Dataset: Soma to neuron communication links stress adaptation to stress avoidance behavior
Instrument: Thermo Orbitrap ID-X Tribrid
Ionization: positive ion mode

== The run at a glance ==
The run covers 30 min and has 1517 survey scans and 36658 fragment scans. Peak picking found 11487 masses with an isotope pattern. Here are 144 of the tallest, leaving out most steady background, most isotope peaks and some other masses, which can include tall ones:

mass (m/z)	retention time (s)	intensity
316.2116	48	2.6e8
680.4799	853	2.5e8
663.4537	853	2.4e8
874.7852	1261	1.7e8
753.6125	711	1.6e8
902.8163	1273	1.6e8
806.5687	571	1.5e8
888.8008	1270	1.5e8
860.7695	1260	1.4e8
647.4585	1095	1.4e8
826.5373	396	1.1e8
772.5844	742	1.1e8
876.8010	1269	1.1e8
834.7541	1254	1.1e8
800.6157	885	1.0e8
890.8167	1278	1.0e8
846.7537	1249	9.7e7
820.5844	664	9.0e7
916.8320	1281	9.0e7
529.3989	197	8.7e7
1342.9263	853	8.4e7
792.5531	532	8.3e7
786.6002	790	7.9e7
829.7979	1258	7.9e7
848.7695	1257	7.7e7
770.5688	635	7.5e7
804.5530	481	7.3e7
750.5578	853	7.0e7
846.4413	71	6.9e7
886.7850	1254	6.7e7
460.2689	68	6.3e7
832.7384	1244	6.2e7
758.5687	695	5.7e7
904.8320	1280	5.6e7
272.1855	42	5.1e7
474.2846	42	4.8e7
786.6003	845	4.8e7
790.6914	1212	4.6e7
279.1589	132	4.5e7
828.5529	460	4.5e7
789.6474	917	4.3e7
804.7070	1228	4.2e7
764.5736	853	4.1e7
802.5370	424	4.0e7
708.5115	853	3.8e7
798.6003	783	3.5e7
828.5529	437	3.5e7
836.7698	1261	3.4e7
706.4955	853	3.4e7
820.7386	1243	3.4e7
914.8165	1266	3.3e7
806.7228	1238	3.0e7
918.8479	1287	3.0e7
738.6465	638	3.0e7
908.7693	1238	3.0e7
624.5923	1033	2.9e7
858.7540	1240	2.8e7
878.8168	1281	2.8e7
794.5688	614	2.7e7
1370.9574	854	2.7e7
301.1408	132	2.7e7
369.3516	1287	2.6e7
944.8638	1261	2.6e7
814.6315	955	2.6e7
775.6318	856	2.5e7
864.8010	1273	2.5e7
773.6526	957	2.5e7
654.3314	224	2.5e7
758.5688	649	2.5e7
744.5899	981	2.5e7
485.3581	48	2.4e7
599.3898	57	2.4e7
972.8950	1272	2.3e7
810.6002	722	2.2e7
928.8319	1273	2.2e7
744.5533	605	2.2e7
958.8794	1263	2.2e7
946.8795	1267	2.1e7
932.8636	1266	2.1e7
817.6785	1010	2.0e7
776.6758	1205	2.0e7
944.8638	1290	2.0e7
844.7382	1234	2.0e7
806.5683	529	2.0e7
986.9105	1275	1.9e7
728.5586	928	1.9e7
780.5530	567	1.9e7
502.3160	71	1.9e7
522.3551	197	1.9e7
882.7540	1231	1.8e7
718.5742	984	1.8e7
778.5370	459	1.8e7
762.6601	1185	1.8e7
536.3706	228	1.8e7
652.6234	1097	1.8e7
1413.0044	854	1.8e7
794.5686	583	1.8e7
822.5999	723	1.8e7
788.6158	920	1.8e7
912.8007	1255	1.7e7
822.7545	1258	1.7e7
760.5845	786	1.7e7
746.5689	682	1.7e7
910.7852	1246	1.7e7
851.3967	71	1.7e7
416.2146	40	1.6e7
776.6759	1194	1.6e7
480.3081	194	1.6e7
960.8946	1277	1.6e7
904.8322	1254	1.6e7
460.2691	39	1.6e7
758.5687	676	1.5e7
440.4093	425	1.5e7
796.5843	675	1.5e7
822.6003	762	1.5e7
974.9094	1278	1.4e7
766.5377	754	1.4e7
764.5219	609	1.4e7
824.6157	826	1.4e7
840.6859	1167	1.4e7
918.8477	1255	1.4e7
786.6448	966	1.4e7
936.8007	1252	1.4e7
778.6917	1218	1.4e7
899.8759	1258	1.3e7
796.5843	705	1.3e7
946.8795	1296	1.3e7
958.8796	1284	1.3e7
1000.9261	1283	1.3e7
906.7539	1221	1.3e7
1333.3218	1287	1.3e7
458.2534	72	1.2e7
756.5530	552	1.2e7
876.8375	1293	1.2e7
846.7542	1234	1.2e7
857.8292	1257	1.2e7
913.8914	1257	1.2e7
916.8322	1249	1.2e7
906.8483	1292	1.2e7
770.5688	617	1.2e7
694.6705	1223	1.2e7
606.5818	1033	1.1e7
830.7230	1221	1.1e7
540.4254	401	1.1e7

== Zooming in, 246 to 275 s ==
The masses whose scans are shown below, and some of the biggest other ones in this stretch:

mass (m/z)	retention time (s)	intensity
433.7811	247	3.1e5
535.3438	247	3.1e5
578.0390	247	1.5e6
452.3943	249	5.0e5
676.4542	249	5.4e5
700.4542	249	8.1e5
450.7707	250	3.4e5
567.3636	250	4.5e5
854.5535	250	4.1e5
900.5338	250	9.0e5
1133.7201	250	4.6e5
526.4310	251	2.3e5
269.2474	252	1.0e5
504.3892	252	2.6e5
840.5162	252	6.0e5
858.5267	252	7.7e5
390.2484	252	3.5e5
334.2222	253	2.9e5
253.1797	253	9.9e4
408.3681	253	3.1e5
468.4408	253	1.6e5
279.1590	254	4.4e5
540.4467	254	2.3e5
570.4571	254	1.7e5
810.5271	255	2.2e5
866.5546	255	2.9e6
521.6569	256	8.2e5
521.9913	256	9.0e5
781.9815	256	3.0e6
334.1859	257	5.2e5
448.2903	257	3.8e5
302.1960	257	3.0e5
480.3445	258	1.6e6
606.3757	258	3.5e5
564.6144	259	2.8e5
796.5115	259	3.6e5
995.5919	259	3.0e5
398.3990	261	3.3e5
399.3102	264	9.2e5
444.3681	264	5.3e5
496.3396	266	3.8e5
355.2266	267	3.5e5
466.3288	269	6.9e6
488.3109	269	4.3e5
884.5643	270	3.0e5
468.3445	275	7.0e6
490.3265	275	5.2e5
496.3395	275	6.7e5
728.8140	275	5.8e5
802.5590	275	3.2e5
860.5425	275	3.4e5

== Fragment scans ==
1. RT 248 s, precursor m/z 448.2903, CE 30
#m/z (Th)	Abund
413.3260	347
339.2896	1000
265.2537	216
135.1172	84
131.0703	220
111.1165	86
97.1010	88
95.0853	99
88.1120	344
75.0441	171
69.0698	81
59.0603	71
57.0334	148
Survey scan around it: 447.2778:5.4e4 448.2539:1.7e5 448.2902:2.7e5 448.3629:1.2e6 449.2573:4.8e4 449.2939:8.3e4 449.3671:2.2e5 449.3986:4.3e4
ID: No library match. No confident formula. Small ions: 131.0703 C6H11O3+, 111.1165 C8H15+, 97.1010 C7H13+, 95.0853 C7H11+, 88.1120 C5H14N+, 75.0441 C3H7O2+, 69.0698 C5H9+, 59.0603 C2H7N2+, 57.0334 C3H5O+. The spectrum may be mixed.

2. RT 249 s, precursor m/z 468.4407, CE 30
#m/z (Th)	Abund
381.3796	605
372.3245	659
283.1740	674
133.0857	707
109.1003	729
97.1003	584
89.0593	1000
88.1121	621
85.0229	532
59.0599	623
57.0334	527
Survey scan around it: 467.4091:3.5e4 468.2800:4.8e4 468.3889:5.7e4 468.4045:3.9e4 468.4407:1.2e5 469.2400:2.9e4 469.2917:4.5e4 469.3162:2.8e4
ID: Best ion formula, uncertain: C29H58NO3+. A better scan would help confirm this. Estimated probability 0.76. The spectrum may be mixed.
Fragment ions:
m/z 57.0334 C3H5O+
m/z 88.1121 C5H14N+
m/z 97.1003 C7H13+
m/z 109.1003 C8H13+

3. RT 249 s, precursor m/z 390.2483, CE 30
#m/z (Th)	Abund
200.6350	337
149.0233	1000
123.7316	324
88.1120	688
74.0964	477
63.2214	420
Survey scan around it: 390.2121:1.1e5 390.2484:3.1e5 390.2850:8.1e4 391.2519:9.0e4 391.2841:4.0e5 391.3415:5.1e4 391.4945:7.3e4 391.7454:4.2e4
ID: Best ion formula, uncertain: C19H36NO7+. A better scan would help confirm this. Estimated probability 0.77.
Fragment ions:
m/z 74.0964 C4H12N+
m/z 88.1120 C5H14N+
m/z 149.0233 C8H5O3+

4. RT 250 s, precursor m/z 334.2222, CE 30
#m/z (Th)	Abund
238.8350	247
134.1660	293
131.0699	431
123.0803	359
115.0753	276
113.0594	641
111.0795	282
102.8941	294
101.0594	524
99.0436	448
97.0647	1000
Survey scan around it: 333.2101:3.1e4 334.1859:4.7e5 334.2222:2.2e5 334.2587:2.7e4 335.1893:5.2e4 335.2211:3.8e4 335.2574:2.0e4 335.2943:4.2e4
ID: Composition C16H32NO6+; not identified further. Estimated probability 0.95.
Fragment ions:
m/z 97.0647 C6H9O+
m/z 99.0436 C5H7O2+
m/z 101.0594 C5H9O2+
m/z 111.0795 C7H11O+
m/z 113.0594 C6H9O2+
m/z 115.0753 C6H11O2+
m/z 123.0803 C8H11O+
m/z 131.0699 C6H11O3+

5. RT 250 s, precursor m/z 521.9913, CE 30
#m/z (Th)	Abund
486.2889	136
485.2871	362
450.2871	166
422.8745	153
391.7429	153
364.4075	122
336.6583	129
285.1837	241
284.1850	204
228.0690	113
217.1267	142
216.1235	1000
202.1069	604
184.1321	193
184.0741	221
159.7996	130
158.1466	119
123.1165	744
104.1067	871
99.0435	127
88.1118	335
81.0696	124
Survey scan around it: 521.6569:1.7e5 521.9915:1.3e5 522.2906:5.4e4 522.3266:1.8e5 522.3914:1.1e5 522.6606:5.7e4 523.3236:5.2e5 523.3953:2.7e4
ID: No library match. No confident formula. Small ions: 123.1165 C9H15+, 104.1067 C5H14NO+, 99.0435 C5H7O2+, 88.1118 C5H14N+, 81.0696 C6H9+. Commonly read as 104.1067 (choline), though other structures fit. The spectrum may be mixed.

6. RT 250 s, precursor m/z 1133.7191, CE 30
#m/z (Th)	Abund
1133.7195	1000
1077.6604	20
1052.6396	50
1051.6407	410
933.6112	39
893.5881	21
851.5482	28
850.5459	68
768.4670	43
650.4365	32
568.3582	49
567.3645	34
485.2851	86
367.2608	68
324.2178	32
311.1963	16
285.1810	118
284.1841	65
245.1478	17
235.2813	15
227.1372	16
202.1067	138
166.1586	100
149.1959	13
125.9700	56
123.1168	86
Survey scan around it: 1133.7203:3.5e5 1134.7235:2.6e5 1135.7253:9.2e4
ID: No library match. No confident formula. Small ions: 166.1586 C11H20N+, 123.1168 C9H15+.

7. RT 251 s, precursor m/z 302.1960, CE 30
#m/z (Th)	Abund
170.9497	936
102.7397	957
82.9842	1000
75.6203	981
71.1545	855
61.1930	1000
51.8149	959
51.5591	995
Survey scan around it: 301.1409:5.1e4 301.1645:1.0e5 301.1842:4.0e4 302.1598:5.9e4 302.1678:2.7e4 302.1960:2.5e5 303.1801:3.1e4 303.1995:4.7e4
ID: Best ion formula, uncertain: C15H28NO5+. A better scan would help confirm this. Much of the strong signal is not assigned to this ion.

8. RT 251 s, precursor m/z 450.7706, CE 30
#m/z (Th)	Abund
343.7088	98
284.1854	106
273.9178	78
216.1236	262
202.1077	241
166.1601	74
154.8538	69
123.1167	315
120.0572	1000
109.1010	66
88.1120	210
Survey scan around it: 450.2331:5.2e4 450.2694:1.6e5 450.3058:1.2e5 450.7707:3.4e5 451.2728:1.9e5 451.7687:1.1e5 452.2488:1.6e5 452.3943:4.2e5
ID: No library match. No confident formula. Small ions: 123.1167 C9H15+, 109.1010 C8H13+, 88.1120 C5H14N+. The spectrum may be mixed.

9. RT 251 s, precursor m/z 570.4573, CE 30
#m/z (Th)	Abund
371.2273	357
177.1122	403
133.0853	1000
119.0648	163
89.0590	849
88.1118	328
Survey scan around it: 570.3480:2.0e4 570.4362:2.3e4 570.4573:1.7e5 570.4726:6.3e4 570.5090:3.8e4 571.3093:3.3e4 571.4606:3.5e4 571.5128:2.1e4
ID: Composition C29H64NO9+; not identified further. Estimated probability 0.97. Class: Organooxygen compounds.
Fragment ions:
m/z 89.0590 C4H9O2+
m/z 133.0853 C6H13O3+
m/z 177.1122 C8H17O4+
m/z 371.2273 C16H35O9+ (C13H29N lost)

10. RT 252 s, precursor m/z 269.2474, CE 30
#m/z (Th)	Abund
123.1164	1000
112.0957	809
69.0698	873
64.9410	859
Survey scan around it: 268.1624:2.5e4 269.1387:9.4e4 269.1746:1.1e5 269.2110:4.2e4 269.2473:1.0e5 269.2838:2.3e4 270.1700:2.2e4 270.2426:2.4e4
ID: Composition C17H33O2+; not identified further. Estimated probability 0.92.
Fragment ions:
m/z 69.0698 C5H9+
m/z 123.1164 C9H15+ (C8H18O2 lost)

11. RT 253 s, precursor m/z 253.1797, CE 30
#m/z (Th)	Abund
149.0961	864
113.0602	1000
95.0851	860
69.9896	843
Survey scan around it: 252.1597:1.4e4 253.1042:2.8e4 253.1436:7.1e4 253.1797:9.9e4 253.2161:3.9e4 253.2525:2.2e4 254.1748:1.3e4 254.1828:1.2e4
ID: Composition C15H25O3+; not identified further. Estimated probability 0.98.
Fragment ions:
m/z 95.0851 C7H11+ (C8H14O3 lost)
m/z 113.0602 C6H9O2+ (C9H16O lost)
m/z 149.0961 C10H13O+ (C5H12O2 lost)

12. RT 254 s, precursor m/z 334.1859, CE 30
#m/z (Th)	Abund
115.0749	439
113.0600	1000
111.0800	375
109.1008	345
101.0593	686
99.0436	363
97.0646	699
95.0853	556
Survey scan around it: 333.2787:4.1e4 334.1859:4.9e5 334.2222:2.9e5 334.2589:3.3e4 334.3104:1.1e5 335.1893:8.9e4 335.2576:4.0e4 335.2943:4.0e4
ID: Composition C15H28NO7+; not identified further. Estimated probability 0.97.
Fragment ions:
m/z 95.0853 C7H11+
m/z 97.0646 C6H9O+
m/z 99.0436 C5H7O2+
m/z 101.0593 C5H9O2+
m/z 109.1008 C8H13+
m/z 111.0800 C7H11O+
m/z 113.0600 C6H9O2+
m/z 115.0749 C6H11O2+

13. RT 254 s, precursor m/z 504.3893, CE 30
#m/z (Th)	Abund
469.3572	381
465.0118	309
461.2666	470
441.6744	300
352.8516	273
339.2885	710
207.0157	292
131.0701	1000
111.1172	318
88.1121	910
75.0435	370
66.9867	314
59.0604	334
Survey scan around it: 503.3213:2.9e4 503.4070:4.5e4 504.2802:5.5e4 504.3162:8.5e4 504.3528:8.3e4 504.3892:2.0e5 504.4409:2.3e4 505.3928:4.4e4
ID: Composition C27H54NO7+; not identified further. Estimated probability 0.99.
Fragment ions:
m/z 75.0435 C3H7O2+
m/z 111.1172 C8H15+
m/z 131.0701 C6H11O3+
m/z 339.2885 C21H39O3+ (C6H15NO4 lost)

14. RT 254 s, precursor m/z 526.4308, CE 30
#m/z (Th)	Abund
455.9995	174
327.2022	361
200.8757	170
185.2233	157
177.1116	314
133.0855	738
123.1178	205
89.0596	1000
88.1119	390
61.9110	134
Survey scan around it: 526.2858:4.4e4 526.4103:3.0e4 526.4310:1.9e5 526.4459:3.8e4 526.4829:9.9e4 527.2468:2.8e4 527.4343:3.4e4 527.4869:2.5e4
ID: Composition C27H60NO8+; not identified further. Estimated probability 0.94. Class: Organooxygen compounds.

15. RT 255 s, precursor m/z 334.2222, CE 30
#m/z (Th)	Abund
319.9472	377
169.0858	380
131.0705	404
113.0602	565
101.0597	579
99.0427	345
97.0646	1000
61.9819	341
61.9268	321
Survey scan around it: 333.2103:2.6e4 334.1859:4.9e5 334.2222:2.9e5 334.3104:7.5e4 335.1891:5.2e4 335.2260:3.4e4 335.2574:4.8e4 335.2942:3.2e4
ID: Composition C16H32NO6+; not identified further. Estimated probability 0.95.
Fragment ions:
m/z 97.0646 C6H9O+
m/z 101.0597 C5H9O2+
m/z 113.0602 C6H9O2+
m/z 131.0705 C6H11O3+
m/z 169.0858 C9H13O3+

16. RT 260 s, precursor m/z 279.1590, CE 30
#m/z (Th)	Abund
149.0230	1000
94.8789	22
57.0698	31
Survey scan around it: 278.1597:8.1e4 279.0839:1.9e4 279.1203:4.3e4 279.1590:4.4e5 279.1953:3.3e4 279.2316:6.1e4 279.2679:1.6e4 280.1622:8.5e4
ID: Composition C16H23O4+; not identified further. Estimated probability 1.00. Class: Benzene and substituted derivatives.
Ranked candidates for C16H22O4 [M+H]+:
Dibutyl phthalate, CCCCOC(=O)c1ccccc1C(=O)OCCCC (0.26)
Diisobutyl phthalate, CC(C)COC(=O)c1ccccc1C(=O)OCC(C)C (0.12)
Octyl hydrogen phthalate, CCCCCCCCOC(=O)c1ccccc1C(=O)O (0.09)
MEHP, CCCCC(CC)COC(=O)c1ccccc1C(=O)O (0.04)
not listed (0.49)
Fragment ions:
m/z 149.0230 C8H5O3+ (C8H18O lost)

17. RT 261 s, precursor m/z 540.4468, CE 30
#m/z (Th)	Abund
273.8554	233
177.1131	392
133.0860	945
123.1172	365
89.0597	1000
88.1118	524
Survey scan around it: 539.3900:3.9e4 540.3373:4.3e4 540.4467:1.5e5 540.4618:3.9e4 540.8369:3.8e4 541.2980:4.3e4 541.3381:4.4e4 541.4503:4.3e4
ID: Composition C28H62NO8+; not identified further. Estimated probability 0.99. Class: Organooxygen compounds.
Fragment ions:
m/z 123.1172 C9H15+

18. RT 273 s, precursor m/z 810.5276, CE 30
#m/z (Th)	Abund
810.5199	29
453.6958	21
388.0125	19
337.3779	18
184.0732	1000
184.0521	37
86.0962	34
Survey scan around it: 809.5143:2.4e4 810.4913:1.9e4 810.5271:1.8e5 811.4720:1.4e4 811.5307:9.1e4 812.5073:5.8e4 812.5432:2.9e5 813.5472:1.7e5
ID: Composition C44H77NO10P+; not identified further. Estimated probability 0.98. Class: Glycerophospholipids.
Ranked candidates:
CCCCCC=CCC1C(=CC2OC2CCCC(=O)OC(COC(=O)CCCCCCCCCCCCCCC)COP(=O)([O-])OCC[N+](C)(C)C)C(=O)CC1O as [M+H-H2O]+ (0.07)
CCCCCC=CCC1C=CC(=O)C1=CC1OC1CCCC(=O)OC(COC(=O)CCCCCCCCCCCCCCC)COP(=O)(O)OCC[N+](C)(C)C as [M]+ (0.06)
not listed (0.87)
Fragment ions:
m/z 184.0732 C5H15NO4P+
m/z 810.5199 precursor

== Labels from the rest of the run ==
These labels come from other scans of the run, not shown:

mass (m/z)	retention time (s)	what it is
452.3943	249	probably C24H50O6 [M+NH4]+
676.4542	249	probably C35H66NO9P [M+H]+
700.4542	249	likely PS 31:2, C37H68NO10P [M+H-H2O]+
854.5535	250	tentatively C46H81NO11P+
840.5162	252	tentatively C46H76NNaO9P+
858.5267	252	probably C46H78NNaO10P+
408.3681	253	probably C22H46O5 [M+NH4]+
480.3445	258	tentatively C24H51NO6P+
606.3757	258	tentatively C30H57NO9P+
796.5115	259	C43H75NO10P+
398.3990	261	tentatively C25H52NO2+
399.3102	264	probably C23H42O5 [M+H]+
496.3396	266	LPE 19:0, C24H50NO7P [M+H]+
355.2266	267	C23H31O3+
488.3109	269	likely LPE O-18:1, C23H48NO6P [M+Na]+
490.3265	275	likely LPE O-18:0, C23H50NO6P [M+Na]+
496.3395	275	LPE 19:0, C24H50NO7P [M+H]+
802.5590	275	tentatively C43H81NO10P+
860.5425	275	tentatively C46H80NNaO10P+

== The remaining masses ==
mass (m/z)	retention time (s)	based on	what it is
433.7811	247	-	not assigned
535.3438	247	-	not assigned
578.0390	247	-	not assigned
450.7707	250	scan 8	not assigned
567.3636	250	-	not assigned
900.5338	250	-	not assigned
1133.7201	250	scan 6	not assigned
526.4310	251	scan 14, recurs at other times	C27H60NO8+ (perhaps background, or a peak's tail)
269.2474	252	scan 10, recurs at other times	C17H33O2+ (perhaps background, or a peak's tail)
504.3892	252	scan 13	C27H54NO7+
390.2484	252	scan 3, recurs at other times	tentatively C19H36NO7+ (perhaps background, or a peak's tail)
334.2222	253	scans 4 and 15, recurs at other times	C16H32NO6+ (perhaps background, or a peak's tail)
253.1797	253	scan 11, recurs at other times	C15H25O3+ (perhaps background, or a peak's tail)
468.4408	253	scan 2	tentatively C29H58NO3+ (the spectrum may be mixed)
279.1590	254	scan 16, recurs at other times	C16H23O4+ (perhaps background, or a peak's tail)
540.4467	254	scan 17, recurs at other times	C28H62NO8+ (perhaps background, or a peak's tail)
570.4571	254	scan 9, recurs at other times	C29H64NO9+ (perhaps background, or a peak's tail)
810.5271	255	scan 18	C44H77NO10P+
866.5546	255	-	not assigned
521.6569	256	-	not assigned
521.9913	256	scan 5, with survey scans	probably an isotope peak of 521.6569
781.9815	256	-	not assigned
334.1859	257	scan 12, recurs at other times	C15H28NO7+ (perhaps background, or a peak's tail)
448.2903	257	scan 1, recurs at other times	not assigned (perhaps background, or a peak's tail)
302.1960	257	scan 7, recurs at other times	tentatively C15H28NO5+ (the spectrum may be mixed) (perhaps background, or a peak's tail)
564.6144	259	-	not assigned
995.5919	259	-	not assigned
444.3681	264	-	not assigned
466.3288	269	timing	probably [M+H]+ of the molecule that gives 488.3109 (likely LPE O-18:1)
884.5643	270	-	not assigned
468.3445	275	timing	probably [M+H]+ of the molecule that gives 490.3265 (likely LPE O-18:0)
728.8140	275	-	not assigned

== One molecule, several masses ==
- At 269 s, 2 masses probably come from one molecule, likely LPE O-18:1 (C23H48NO6P): 488.3109 [M+Na]+ and 466.3288 [M+H]+.
- At 275 s, 2 masses probably come from one molecule, likely LPE O-18:0 (C23H50NO6P): 490.3265 [M+Na]+ and 468.3445 [M+H]+.